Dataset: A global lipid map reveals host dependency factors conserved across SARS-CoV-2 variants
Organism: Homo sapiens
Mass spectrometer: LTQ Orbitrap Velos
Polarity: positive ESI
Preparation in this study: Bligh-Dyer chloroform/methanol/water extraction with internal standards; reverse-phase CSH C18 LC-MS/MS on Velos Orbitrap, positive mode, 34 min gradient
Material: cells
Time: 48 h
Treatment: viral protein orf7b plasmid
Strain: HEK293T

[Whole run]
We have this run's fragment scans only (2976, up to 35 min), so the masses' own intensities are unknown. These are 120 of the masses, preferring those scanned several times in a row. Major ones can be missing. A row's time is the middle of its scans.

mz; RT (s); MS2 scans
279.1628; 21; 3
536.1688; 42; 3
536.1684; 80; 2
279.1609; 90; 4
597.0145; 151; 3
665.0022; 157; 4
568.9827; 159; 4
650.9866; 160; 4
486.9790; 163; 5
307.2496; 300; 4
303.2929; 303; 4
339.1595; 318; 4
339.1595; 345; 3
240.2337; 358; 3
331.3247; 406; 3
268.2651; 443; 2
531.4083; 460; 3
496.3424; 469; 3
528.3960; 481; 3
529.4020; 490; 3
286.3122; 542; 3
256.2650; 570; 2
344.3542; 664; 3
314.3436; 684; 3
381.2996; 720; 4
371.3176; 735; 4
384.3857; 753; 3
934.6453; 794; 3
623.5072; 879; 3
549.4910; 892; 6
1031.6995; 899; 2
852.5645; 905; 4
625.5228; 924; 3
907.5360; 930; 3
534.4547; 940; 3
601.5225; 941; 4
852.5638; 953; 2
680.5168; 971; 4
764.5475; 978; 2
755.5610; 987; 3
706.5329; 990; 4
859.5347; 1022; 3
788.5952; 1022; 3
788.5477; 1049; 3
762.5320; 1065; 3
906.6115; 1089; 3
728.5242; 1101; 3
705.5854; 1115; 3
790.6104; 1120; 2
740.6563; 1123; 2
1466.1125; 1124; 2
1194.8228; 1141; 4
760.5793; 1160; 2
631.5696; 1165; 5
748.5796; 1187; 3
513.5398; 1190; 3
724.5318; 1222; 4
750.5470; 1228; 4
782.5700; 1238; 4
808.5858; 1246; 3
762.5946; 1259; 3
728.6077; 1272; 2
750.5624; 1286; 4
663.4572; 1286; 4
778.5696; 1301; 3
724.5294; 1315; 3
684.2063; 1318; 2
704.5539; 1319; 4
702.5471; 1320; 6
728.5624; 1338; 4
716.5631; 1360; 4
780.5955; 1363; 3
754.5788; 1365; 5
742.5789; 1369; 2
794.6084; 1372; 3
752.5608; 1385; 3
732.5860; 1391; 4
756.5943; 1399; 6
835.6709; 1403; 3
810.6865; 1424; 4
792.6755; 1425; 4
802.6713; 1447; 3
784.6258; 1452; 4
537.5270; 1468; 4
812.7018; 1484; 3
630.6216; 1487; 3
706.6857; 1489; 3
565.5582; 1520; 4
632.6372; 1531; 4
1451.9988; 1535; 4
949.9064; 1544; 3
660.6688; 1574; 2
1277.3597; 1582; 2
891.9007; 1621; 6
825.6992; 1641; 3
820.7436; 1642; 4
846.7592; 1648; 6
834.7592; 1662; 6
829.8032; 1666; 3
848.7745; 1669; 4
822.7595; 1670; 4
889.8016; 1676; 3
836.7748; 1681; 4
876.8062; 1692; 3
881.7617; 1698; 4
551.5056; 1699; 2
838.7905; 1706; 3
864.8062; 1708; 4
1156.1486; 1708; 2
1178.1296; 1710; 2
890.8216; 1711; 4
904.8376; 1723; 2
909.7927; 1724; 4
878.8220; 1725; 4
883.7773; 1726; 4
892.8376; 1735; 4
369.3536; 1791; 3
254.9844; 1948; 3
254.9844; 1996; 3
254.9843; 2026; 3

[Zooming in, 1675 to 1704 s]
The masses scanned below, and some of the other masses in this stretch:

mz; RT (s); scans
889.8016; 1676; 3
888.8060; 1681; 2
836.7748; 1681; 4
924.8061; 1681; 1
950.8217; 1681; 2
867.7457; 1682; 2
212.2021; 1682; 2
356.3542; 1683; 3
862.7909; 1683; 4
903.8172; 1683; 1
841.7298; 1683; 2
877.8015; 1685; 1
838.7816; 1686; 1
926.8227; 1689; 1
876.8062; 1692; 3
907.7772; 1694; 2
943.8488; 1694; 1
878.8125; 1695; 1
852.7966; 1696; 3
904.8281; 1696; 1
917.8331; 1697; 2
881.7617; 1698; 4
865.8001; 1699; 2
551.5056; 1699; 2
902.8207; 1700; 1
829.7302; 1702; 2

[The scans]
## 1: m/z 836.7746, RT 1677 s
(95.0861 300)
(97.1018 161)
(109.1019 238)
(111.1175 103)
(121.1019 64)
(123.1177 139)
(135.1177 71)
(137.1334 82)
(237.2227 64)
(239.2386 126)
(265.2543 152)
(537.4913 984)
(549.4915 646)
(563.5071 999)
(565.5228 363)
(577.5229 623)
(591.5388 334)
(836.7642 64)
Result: Level 3: TG 49:1 | C52H98O6 | [M+NH4]+.
Fragment ions: 591.5388 C38H71O4+; 577.5229 C37H69O4+; 565.5228 C36H69O4+; 563.5071 C36H67O4+; 549.4915 C35H65O4+; 537.4913 C34H65O4+; 265.2543 C18H33O+; 239.2386 C16H31O+; 237.2227 C16H29O+; 137.1334 C10H17+; 135.1177 C10H15+; 123.1177 C9H15+; 121.1019 C9H13+; 111.1175 C8H15+; 109.1019 C8H13+; 97.1018 C7H13+; 95.0861 C7H11+

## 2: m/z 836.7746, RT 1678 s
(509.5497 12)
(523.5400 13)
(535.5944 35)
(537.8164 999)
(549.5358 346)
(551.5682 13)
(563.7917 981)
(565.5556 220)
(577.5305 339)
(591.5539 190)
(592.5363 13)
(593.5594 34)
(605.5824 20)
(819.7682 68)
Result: Best ion formula, uncertain: C52H102NO6+. A better scan would help confirm this. Some main peaks are unassigned, so the spectrum may be mixed.

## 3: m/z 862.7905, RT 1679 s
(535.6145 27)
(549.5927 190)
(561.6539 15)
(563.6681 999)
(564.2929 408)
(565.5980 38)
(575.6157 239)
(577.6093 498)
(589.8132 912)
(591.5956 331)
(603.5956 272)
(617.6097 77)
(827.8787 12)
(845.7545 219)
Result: Best ion formula, uncertain: C54H104NO6+. A better scan would help confirm this.

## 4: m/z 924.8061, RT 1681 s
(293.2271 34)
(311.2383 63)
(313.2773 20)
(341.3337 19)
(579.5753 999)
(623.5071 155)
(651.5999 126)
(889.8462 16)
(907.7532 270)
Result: Likely formula C59H102O6 ([M+NH4]+, ion C59H106NO6+).
Fragment ions: 651.5999 C44H77NO2+•; 623.5071 C41H67O4+; 579.5753 C38H75O3+; 311.2383 C22H31O+

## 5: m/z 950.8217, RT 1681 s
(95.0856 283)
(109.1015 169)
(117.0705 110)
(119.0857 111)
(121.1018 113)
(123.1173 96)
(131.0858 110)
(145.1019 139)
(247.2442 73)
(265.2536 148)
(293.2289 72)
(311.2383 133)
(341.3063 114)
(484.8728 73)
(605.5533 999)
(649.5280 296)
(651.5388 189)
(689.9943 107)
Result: Ion formula C61H108NO6+; adduct and structure open.
Fragment ions: 651.5388 C43H71O4+; 605.5533 C39H73O4+; 341.3063 C21H41O3+; 311.2383 C22H31O+; 293.2289 C22H29+; 265.2536 C18H33O+; 247.2442 C18H31+; 145.1019 C11H13+; 131.0858 C10H11+; 123.1173 C9H15+; 121.1018 C9H13+; 119.0857 C9H11+; 117.0705 C9H9+; 109.1015 C8H13+; 95.0856 C7H11+

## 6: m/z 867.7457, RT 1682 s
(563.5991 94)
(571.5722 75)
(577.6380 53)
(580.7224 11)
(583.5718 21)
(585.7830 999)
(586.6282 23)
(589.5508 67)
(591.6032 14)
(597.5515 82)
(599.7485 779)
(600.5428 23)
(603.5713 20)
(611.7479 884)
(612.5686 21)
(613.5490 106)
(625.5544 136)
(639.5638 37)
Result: Ion formula C54H100NaO6+; adduct and structure open. A better scan would help confirm this.

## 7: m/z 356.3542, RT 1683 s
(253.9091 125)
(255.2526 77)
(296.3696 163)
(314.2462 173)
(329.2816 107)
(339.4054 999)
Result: Best ion formula, uncertain: C22H46NO2+. Some main peaks are unassigned, so the spectrum may be mixed.

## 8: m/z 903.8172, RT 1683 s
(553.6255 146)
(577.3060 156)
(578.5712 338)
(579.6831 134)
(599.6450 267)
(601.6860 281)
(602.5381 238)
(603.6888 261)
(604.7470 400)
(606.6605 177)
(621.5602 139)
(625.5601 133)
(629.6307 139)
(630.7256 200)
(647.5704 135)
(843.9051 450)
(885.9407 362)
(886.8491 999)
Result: Best ion formula, uncertain: C56H107N2O6+. Another ion of the same compound would help confirm this.

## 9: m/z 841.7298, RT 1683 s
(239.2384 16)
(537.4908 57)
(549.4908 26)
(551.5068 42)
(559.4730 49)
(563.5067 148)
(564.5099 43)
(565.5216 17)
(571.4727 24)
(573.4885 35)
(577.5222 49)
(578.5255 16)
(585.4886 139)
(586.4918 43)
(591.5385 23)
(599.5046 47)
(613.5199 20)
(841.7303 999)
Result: Comes out with scan 1, and together they fit one molecule, C52H98O6, as [M+NH4]+ there and [M+Na]+ here. That would make the ion C52H98NaO6+.
Fragment ions: 841.7303 C52H98NaO6+ (precursor); 613.5199 C38H70NaO4+; 599.5046 C37H68NaO4+; 591.5385 C38H71O4+; 585.4886 C36H66NaO4+; 577.5222 C37H69O4+; 573.4885 C35H66NaO4+; 571.4727 C35H64NaO4+; 563.5067 C36H67O4+; 559.4730 C34H64NaO4+; 551.5068 C35H67O4+; 549.4908 C35H65O4+; 537.4908 C34H65O4+; 239.2384 C16H31O+

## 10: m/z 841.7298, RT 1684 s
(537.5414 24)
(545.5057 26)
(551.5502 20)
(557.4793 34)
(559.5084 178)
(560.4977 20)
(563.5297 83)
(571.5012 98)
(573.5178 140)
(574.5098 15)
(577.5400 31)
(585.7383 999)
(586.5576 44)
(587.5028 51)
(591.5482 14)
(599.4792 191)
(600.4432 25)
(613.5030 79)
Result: Appears at about the same time as scan 1, and the two masses fit one molecule, C52H98O6, as [M+NH4]+ there and [M+Na]+ here. So this ion is probably C52H98NaO6+.

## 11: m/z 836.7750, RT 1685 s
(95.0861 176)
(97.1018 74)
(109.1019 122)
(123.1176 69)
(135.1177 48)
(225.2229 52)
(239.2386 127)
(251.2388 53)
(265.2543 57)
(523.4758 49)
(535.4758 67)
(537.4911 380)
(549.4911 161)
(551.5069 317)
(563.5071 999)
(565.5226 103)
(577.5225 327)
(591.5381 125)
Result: triacylglycerol; TG 49:1; C52H98O6; [M+NH4]+.
Fragment ions: 591.5381 C38H71O4+; 577.5225 C37H69O4+; 565.5226 C36H69O4+; 563.5071 C36H67O4+; 551.5069 C35H67O4+; 549.4911 C35H65O4+; 537.4911 C34H65O4+; 535.4758 C34H63O4+; 523.4758 C33H63O4+; 265.2543 C18H33O+; 251.2388 C17H31O+; 239.2386 C16H31O+; 225.2229 C15H29O+; 135.1177 C10H15+; 123.1176 C9H15+; 109.1019 C8H13+; 97.1018 C7H13+; 95.0861 C7H11+

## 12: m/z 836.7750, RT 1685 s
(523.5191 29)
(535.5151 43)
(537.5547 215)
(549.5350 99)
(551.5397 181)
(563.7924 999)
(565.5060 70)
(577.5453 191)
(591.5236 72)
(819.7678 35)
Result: Best ion formula, uncertain: C52H102NO6+. A better scan would help confirm this. Some main peaks are unassigned, so the spectrum may be mixed.

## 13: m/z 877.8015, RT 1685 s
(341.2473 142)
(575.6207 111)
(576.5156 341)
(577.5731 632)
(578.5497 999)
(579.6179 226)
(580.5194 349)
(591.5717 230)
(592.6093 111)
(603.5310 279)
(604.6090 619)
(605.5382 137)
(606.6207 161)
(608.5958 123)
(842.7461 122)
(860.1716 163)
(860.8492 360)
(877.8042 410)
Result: Best ion formula, uncertain: C54H105N2O6+. A better scan would help confirm this.

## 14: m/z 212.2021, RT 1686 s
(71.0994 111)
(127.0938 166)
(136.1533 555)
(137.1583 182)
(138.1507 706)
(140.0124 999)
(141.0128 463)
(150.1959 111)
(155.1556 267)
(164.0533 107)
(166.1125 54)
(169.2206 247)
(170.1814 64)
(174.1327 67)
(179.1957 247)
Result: Best ion formula, uncertain: C13H26NO+. Some main peaks are unassigned, so the spectrum may be mixed.

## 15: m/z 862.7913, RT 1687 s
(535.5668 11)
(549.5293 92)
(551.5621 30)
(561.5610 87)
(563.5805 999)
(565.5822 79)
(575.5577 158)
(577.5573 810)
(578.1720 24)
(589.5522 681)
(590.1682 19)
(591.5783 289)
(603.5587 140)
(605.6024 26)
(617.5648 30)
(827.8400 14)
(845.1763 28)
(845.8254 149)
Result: Best ion formula, uncertain: C54H104NO6+.
Fragment ions: 603.5587 C36H75O6+; 577.5573 C38H73O3+; 563.5805 C38H75O2+

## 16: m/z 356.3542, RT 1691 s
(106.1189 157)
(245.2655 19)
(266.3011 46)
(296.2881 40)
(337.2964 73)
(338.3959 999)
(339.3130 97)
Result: Best ion formula, uncertain: C22H46NO2+. Some main peaks are unassigned, so the spectrum may be mixed.

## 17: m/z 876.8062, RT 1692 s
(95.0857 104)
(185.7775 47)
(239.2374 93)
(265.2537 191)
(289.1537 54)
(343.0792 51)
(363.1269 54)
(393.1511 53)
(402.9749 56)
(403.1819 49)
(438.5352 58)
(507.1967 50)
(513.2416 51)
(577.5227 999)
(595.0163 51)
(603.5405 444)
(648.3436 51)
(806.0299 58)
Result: Level 3: TG 52:2 | C55H102O6 | [M+NH4]+.
Fragment ions: 577.5227 C37H69O4+; 265.2537 C18H33O+; 239.2374 C16H31O+; 95.0857 C7H11+

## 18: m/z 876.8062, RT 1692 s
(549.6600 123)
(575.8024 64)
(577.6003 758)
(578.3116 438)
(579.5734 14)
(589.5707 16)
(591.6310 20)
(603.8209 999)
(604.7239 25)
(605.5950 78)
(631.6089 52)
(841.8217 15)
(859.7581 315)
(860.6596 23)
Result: Best ion formula, uncertain: C55H106NO6+. A better scan would help confirm this. Some main peaks are unassigned, so the spectrum may be mixed.

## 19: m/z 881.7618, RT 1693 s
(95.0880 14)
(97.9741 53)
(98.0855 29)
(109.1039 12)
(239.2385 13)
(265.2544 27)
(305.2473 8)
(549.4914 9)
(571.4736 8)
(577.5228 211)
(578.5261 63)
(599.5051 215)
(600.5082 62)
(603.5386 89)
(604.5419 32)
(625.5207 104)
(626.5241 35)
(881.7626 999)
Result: Likely formula C55H102O6 ([M+Na]+, ion C55H102NaO6+).
Fragment ions: 881.7626 C55H102NaO6+ (precursor); 625.5207 C39H70NaO4+; 603.5386 C39H71O4+; 577.5228 C37H69O4+; 549.4914 C35H65O4+; 265.2544 C18H33O+; 239.2385 C16H31O+

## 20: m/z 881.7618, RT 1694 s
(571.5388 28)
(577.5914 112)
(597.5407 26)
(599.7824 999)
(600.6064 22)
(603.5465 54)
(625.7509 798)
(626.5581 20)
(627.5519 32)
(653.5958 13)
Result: Ion formula C55H102NaO6+; adduct and structure open. A better scan would help confirm this.

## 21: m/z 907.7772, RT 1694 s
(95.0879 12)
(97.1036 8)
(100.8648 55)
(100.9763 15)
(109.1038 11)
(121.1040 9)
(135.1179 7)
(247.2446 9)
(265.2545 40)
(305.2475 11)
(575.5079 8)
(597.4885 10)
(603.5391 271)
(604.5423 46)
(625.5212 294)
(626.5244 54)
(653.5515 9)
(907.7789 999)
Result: Tentative: TG 54:3 (C57H104O6, [M+Na]+).
Fragment ions: 907.7789 C57H104NaO6+ (precursor); 603.5391 C39H71O4+; 305.2475 C18H34NaO2+; 265.2545 C18H33O+; 135.1179 C10H15+

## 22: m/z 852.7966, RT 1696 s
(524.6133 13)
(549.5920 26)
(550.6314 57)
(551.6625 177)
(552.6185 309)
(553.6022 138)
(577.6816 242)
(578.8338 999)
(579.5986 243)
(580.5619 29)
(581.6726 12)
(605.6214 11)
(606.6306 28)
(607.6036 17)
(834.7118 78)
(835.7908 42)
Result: Best ion formula, uncertain: C53H104NO6+. What was isolated is the M+2 isotope of that ion.

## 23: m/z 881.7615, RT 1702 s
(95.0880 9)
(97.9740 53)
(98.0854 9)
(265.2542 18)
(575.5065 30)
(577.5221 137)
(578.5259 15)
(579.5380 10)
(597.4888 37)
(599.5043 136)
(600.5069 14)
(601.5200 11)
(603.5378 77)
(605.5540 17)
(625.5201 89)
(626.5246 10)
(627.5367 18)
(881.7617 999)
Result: Likely formula C55H102O6 ([M+Na]+, ion C55H102NaO6+). Likely class: Glycerolipids.
Fragment ions: 881.7617 C55H102NaO6+ (precursor); 625.5201 C39H70NaO4+; 605.5540 C39H73O4+; 603.5378 C39H71O4+; 601.5200 C37H70NaO4+; 599.5043 C37H68NaO4+; 597.4888 C37H66NaO4+; 579.5380 C37H71O4+; 577.5221 C37H69O4+; 575.5065 C37H67O4+; 265.2542 C18H33O+

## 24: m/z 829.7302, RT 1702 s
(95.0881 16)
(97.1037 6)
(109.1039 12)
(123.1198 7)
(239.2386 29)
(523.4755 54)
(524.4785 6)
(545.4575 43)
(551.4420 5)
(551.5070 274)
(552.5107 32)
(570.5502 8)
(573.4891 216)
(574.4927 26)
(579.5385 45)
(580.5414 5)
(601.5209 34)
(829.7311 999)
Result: Best ion formula, uncertain: C51H98NaO6+.
Fragment ions: 829.7311 C51H98NaO6+ (precursor); 601.5209 C37H70NaO4+; 579.5385 C37H71O4+; 573.4891 C35H66NaO4+; 551.5070 C35H67O4+; 545.4575 C33H62NaO4+; 523.4755 C33H63O4+; 239.2386 C16H31O+

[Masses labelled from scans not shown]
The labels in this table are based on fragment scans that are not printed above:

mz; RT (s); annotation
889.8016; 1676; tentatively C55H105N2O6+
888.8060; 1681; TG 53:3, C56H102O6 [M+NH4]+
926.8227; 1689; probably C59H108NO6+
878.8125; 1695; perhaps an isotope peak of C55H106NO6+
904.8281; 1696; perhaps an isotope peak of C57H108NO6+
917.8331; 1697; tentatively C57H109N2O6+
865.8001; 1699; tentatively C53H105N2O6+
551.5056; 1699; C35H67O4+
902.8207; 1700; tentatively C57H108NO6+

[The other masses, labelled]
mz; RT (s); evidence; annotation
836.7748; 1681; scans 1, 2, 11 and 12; TG 49:1, C52H98O6 [M+NH4]+
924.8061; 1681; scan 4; probably C59H102O6 [M+NH4]+
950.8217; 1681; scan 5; C61H108NO6+
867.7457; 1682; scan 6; probably C54H100NaO6+
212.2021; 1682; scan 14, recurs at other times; tentatively C13H26NO+ (the spectrum may be mixed) (perhaps background, or a peak's tail)
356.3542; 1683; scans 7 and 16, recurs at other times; tentatively C22H46NO2+ (the spectrum may be mixed) (perhaps background, or a peak's tail)
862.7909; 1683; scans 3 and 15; tentatively C54H104NO6+
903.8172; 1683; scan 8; tentatively C56H107N2O6+
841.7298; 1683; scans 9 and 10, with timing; probably [M+Na]+ of the molecule that gives 836.7748 (TG 49:1)
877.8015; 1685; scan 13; tentatively C54H105N2O6+
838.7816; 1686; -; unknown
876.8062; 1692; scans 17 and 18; TG 52:2, C55H102O6 [M+NH4]+
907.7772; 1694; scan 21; tentatively TG 54:3 or an isomer, C57H104O6 [M+Na]+
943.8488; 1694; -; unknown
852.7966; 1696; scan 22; perhaps an isotope peak of C53H104NO6+
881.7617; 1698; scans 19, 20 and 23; probably C55H102O6 [M+Na]+
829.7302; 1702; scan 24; tentatively C51H98NaO6+

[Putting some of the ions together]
- At 1681 s, 2 masses probably come from one molecule, TG 49:1 (C52H98O6): 836.7748 [M+NH4]+ and 841.7298 [M+Na]+.